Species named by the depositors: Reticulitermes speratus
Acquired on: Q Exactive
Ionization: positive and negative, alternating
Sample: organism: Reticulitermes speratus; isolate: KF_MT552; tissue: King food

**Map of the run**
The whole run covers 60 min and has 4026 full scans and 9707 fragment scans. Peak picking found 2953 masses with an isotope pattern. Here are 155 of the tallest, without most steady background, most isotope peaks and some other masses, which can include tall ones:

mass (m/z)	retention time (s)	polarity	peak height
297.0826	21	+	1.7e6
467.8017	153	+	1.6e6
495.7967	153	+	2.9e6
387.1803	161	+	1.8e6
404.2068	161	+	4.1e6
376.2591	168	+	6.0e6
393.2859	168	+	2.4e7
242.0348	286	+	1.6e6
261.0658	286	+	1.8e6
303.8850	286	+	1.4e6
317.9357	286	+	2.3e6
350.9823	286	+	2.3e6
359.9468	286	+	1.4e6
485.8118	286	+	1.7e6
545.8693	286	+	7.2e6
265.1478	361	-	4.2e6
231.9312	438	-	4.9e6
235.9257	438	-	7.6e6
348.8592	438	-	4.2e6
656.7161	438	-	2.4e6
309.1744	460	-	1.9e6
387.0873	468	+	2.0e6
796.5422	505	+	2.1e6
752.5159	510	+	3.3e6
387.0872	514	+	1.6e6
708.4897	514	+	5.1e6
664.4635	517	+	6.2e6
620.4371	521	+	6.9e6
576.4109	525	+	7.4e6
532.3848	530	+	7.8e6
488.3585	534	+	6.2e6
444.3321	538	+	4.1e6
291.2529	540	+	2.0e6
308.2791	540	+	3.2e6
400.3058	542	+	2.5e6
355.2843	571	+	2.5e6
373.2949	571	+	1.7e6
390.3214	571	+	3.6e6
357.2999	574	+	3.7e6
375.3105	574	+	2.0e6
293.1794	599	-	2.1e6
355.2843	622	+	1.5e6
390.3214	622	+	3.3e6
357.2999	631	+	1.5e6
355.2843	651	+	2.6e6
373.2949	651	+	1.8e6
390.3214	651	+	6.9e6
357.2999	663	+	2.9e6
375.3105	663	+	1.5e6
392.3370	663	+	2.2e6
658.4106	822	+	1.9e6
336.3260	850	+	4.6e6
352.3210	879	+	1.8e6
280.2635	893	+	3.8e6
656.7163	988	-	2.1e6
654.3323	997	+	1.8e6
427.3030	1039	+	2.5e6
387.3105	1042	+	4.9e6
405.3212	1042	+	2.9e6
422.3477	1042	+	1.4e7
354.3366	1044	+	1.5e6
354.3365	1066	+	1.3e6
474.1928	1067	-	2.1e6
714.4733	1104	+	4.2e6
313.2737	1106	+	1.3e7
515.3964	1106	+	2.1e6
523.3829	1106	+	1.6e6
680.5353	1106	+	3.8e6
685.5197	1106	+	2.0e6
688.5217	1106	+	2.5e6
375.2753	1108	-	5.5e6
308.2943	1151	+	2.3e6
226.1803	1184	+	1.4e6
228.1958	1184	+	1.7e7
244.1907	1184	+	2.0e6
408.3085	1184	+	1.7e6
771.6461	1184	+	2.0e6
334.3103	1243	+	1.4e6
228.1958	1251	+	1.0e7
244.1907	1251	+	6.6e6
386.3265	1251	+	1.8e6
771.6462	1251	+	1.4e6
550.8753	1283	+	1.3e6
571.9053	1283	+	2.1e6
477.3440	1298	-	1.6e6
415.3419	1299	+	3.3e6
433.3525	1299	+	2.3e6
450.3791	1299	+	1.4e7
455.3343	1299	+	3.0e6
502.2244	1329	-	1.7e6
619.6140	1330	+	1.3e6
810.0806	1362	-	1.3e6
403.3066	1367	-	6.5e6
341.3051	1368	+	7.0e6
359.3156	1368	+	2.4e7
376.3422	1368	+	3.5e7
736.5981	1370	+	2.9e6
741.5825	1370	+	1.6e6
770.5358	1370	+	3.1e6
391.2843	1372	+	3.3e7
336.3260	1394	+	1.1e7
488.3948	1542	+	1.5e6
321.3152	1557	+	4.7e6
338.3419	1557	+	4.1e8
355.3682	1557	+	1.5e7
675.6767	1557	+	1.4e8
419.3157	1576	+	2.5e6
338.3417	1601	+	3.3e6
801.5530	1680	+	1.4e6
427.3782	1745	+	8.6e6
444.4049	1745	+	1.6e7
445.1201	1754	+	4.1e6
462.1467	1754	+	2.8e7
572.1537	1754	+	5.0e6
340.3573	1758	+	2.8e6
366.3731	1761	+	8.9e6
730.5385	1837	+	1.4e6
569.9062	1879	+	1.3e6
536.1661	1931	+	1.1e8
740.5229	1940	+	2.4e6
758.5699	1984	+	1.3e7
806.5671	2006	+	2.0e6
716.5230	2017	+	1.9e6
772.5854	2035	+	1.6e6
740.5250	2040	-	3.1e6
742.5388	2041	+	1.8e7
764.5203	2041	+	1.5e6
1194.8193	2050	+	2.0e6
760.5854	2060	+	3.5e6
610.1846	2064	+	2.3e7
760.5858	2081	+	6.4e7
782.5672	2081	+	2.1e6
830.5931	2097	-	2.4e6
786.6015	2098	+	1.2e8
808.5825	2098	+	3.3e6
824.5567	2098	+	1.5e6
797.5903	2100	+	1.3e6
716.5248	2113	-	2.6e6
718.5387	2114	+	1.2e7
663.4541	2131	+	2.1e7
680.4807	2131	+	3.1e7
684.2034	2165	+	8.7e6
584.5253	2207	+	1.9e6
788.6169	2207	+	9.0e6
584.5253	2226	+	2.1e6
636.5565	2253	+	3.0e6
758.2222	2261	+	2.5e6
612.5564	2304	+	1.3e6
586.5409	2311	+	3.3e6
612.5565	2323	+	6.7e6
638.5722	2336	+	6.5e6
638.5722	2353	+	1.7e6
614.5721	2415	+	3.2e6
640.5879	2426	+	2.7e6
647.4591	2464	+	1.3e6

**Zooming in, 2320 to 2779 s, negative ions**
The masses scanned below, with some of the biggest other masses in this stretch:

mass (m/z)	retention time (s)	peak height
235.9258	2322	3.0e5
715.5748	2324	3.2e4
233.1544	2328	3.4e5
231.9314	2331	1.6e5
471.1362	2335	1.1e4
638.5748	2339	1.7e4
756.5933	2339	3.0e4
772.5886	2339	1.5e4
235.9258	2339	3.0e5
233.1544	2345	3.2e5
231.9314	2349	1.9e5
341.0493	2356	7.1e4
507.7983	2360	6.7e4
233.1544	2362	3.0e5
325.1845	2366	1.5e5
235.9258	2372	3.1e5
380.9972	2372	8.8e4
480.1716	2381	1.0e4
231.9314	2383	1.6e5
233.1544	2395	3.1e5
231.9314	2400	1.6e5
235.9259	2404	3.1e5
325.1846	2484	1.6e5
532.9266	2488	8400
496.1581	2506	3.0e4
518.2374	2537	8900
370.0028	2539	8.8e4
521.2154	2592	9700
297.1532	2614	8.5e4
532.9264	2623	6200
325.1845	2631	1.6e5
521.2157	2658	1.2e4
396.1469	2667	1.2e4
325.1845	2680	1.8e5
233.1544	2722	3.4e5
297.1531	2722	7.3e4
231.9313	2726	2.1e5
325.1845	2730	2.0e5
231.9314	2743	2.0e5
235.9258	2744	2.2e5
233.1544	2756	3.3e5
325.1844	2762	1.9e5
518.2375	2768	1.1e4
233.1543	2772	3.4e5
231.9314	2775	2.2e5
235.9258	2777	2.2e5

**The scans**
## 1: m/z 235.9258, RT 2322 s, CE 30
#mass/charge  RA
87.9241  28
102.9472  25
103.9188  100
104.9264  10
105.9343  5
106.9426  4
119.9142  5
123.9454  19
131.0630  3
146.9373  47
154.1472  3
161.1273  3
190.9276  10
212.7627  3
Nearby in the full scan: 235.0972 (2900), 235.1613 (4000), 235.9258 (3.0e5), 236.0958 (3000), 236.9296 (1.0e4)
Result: Likely inorganic or metal-containing ion. (p = 0.80)

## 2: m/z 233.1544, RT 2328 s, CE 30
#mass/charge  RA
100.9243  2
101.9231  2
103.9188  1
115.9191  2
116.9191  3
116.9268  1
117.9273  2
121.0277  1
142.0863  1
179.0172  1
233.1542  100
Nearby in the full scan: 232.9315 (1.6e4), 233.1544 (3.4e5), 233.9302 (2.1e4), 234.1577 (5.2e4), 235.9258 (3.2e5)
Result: Likely inorganic or metal-containing ion. A better scan would help confirm this. (p = 0.78)

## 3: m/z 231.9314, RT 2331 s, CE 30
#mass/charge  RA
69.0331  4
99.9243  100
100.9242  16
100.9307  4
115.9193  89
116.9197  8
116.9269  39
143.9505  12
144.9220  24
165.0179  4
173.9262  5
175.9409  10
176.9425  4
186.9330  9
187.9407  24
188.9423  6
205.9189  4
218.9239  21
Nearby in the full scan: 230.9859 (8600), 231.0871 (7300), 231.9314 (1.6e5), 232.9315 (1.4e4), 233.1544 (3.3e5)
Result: Likely inorganic or metal-containing ion. (p = 0.80)

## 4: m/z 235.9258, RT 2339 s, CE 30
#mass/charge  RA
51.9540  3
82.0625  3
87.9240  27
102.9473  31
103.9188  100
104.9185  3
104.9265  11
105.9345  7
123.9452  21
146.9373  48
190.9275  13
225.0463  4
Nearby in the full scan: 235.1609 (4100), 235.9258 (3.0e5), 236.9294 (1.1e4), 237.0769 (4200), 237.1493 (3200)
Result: Likely inorganic or metal-containing ion. (p = 0.80)

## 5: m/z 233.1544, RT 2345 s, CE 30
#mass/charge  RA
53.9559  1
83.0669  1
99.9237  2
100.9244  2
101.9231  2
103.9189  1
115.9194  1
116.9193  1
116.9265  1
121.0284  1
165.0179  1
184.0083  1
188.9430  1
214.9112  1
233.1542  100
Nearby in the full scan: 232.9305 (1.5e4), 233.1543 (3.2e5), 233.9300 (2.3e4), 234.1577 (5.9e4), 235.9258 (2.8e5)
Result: Tentative composition C15H21O2-.

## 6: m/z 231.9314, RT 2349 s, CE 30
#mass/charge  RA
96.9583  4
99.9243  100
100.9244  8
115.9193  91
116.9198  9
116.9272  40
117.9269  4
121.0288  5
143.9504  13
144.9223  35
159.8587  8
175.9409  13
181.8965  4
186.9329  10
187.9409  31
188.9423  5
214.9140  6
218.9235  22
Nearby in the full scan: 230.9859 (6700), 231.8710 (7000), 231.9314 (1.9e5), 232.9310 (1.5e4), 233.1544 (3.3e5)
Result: Likely inorganic or metal-containing ion. (p = 0.80)

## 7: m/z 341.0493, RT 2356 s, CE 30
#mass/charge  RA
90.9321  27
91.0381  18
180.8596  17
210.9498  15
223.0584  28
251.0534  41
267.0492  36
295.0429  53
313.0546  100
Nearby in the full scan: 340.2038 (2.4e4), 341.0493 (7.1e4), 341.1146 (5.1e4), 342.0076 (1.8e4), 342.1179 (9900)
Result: Losses from the precursor: CO to 313.0546, C2H2O3 to 267.0492. The spectrum may be mixed.

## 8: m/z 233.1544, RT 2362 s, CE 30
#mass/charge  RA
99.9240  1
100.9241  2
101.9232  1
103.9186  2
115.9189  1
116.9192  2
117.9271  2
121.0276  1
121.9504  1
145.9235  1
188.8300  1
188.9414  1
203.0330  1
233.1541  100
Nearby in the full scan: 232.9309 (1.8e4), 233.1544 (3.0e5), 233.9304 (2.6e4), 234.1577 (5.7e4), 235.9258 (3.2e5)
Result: Likely inorganic or metal-containing ion. (p = 0.80)

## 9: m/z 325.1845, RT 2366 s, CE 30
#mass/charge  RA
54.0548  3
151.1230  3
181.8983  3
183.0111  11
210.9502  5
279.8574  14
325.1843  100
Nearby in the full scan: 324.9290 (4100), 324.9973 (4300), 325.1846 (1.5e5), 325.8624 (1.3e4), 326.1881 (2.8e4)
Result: Likely formula C18H30O3S ([M-H]-, ion C18H29O3S-).

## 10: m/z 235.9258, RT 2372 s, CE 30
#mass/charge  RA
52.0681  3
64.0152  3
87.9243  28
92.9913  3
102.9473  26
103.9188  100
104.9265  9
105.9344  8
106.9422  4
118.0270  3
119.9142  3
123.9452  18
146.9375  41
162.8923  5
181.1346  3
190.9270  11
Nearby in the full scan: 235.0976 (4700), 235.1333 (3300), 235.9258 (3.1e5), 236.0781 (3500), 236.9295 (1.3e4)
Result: Likely inorganic or metal-containing ion. (p = 0.80)

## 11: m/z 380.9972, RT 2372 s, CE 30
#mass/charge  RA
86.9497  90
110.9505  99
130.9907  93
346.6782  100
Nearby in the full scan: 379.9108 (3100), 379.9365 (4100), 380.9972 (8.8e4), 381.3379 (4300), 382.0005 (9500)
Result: Likely inorganic or metal-containing ion. (p = 0.65)

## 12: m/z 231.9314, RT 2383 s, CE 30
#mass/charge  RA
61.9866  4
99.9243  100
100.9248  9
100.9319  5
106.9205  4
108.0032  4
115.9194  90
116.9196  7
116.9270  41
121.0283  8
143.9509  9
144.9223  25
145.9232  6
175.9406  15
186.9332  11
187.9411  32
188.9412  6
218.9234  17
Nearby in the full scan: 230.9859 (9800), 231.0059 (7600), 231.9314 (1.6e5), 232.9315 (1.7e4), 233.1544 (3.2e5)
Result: Likely inorganic or metal-containing ion. (p = 0.80)

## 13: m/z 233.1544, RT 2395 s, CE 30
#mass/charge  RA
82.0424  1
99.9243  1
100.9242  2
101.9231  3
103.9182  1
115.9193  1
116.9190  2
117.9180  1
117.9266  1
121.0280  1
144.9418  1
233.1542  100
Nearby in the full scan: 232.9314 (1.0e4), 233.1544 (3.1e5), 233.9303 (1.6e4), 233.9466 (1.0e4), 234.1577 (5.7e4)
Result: Likely inorganic or metal-containing ion. (p = 0.80)

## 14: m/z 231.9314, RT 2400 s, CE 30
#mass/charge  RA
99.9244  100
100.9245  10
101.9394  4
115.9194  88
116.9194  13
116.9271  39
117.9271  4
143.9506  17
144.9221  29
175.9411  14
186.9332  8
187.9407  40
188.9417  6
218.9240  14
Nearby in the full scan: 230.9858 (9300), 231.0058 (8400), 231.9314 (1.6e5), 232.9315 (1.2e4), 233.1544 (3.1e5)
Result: Likely inorganic or metal-containing ion. (p = 0.80)

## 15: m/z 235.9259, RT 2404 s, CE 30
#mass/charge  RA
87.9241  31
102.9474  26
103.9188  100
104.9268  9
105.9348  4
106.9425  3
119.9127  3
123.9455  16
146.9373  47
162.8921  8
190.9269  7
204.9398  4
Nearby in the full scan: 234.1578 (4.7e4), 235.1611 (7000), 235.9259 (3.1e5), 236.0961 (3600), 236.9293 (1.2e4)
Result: Likely inorganic or metal-containing ion. (p = 0.80)

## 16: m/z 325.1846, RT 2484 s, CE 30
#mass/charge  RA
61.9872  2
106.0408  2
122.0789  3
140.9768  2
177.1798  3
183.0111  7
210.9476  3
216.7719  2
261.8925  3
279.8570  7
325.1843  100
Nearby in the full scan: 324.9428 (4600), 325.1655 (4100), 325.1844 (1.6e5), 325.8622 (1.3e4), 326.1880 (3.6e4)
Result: Tentative composition C18H29O3S-. This spectrum alone may not be enough to confirm it.

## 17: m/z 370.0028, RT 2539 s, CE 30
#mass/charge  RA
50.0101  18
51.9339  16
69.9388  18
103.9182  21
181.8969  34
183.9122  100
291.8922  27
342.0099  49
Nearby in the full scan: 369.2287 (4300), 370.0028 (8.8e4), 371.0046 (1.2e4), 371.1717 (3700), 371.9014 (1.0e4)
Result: Likely inorganic or metal-containing ion. (p = 0.80)

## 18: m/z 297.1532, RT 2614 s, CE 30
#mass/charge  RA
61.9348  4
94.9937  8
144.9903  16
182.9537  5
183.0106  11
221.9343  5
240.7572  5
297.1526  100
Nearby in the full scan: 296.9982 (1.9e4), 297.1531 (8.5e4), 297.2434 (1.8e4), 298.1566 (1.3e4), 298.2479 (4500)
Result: Composition C16H25O3S-; not identified further.

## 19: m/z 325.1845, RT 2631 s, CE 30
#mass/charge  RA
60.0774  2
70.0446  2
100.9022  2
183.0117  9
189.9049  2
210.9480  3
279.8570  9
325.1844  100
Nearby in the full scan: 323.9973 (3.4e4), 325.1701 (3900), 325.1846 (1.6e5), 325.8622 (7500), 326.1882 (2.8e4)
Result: Likely formula C18H30O3S ([M-H]-, ion C18H29O3S-).

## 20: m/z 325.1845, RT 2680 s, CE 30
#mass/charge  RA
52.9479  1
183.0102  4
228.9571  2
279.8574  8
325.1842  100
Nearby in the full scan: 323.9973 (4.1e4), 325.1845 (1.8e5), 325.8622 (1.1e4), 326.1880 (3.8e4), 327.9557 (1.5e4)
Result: Tentative composition C18H29O3S-.

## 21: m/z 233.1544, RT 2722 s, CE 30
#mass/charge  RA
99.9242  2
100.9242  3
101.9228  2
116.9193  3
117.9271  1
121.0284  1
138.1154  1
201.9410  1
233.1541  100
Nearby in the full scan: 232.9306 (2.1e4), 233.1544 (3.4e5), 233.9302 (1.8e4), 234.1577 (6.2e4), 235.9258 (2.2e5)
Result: Likely inorganic or metal-containing ion. (p = 0.80)

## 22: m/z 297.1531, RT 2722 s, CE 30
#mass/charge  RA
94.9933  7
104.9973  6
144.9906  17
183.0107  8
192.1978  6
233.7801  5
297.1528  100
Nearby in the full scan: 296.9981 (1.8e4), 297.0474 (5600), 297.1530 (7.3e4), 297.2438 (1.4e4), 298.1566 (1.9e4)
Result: Composition C16H25O3S-; not identified further.

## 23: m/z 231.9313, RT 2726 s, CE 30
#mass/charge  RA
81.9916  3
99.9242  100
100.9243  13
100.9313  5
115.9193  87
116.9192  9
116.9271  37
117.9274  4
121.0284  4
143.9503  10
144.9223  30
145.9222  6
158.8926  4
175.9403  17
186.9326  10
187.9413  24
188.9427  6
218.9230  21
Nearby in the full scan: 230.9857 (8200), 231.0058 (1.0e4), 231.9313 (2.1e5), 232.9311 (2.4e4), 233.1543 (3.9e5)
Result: Likely inorganic or metal-containing ion. (p = 0.80)

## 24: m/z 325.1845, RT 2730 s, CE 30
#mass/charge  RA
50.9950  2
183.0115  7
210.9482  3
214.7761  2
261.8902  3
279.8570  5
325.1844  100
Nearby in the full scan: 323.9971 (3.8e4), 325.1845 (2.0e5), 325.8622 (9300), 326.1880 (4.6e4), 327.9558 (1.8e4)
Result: Likely formula C18H30O3S ([M-H]-, ion C18H29O3S-).

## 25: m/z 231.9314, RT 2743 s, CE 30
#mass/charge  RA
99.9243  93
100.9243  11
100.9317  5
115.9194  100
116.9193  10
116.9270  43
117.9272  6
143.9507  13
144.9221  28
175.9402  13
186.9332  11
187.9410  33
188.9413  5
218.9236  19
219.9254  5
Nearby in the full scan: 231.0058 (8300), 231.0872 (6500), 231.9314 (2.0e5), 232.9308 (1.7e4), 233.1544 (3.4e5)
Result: Likely inorganic or metal-containing ion. (p = 0.80)

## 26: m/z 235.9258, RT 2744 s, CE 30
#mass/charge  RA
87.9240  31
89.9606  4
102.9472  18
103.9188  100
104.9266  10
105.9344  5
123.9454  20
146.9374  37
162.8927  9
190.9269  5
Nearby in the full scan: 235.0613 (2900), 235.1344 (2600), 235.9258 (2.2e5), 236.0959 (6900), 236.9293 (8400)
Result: Likely inorganic or metal-containing ion. (p = 0.80)

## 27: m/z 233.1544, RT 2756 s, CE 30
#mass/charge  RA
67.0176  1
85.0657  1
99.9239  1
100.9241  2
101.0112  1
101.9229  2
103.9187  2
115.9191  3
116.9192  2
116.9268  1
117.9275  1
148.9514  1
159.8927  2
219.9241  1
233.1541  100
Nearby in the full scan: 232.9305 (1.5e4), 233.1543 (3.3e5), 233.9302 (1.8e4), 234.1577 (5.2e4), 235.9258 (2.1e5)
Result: Likely inorganic or metal-containing ion. (p = 0.80)

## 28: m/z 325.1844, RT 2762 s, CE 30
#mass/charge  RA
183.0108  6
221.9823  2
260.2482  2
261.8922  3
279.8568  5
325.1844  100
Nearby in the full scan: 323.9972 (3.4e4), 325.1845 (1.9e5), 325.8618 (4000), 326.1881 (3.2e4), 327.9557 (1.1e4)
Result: Tentative composition C18H29O3S-.

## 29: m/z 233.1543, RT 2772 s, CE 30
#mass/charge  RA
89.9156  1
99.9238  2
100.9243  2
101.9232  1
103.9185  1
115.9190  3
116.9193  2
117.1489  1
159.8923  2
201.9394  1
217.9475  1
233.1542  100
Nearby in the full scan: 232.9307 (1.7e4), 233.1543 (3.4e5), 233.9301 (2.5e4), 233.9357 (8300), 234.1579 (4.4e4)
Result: Likely inorganic or metal-containing ion. (p = 0.80)

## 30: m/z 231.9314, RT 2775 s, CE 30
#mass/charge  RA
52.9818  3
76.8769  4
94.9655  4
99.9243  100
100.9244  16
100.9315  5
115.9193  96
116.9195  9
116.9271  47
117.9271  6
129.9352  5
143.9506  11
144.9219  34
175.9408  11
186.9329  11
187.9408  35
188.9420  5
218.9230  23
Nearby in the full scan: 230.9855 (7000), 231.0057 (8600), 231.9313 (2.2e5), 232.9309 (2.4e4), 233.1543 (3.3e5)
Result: Likely inorganic or metal-containing ion. (p = 0.80)

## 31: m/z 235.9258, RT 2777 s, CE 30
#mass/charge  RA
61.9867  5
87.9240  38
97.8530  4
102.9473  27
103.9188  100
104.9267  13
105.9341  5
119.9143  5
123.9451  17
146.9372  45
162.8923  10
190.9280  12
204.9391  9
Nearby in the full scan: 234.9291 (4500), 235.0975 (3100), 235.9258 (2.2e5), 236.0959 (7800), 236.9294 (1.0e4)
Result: Likely inorganic or metal-containing ion. (p = 0.80)

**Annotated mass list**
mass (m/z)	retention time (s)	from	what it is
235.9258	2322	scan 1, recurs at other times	probably an inorganic or metal-containing ion (perhaps background, or a peak's tail)
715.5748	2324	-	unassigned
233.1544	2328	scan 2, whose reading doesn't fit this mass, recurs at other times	unassigned (perhaps background, or a peak's tail)
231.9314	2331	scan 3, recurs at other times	probably an inorganic or metal-containing ion (perhaps background, or a peak's tail)
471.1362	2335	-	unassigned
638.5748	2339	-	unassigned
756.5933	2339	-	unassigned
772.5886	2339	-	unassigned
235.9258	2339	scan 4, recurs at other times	probably an inorganic or metal-containing ion (perhaps background, or a peak's tail)
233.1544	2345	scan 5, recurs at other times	tentatively C15H21O2- (perhaps background, or a peak's tail)
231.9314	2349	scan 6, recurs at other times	probably an inorganic or metal-containing ion (perhaps background, or a peak's tail)
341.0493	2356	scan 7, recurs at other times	unassigned (perhaps background, or a peak's tail)
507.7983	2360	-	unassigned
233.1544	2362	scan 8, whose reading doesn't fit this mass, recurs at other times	unassigned (perhaps background, or a peak's tail)
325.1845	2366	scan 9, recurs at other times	probably C18H30O3S [M-H]- (perhaps background, or a peak's tail)
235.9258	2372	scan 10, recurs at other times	probably an inorganic or metal-containing ion (perhaps background, or a peak's tail)
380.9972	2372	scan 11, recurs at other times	probably an inorganic or metal-containing ion (perhaps background, or a peak's tail)
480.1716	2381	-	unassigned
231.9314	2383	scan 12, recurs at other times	probably an inorganic or metal-containing ion (perhaps background, or a peak's tail)
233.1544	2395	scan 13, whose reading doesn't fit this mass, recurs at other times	unassigned (perhaps background, or a peak's tail)
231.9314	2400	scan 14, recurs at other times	probably an inorganic or metal-containing ion (perhaps background, or a peak's tail)
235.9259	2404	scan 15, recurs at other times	probably an inorganic or metal-containing ion (perhaps background, or a peak's tail)
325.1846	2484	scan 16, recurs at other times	tentatively C18H29O3S- (perhaps background, or a peak's tail)
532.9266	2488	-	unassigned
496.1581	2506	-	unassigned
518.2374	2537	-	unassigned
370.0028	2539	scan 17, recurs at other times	probably an inorganic or metal-containing ion (perhaps background, or a peak's tail)
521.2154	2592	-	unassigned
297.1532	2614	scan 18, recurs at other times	probably C16H25O3S- (perhaps background, or a peak's tail)
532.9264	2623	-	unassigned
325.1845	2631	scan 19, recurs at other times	probably C18H30O3S [M-H]- (perhaps background, or a peak's tail)
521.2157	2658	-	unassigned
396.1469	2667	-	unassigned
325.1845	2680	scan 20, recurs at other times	tentatively C18H29O3S- (perhaps background, or a peak's tail)
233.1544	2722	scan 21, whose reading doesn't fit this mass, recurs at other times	unassigned (perhaps background, or a peak's tail)
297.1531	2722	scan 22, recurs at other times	probably C16H25O3S- (perhaps background, or a peak's tail)
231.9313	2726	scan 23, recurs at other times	probably an inorganic or metal-containing ion (perhaps background, or a peak's tail)
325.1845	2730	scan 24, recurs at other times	probably C18H30O3S [M-H]- (perhaps background, or a peak's tail)
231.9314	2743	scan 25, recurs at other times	probably an inorganic or metal-containing ion (perhaps background, or a peak's tail)
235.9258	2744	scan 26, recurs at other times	probably an inorganic or metal-containing ion (perhaps background, or a peak's tail)
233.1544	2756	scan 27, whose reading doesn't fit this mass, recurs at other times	unassigned (perhaps background, or a peak's tail)
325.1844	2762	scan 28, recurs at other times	tentatively C18H29O3S- (perhaps background, or a peak's tail)
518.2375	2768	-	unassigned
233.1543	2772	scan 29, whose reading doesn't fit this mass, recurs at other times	unassigned (perhaps background, or a peak's tail)
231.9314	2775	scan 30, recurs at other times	probably an inorganic or metal-containing ion (perhaps background, or a peak's tail)
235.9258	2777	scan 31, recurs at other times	probably an inorganic or metal-containing ion (perhaps background, or a peak's tail)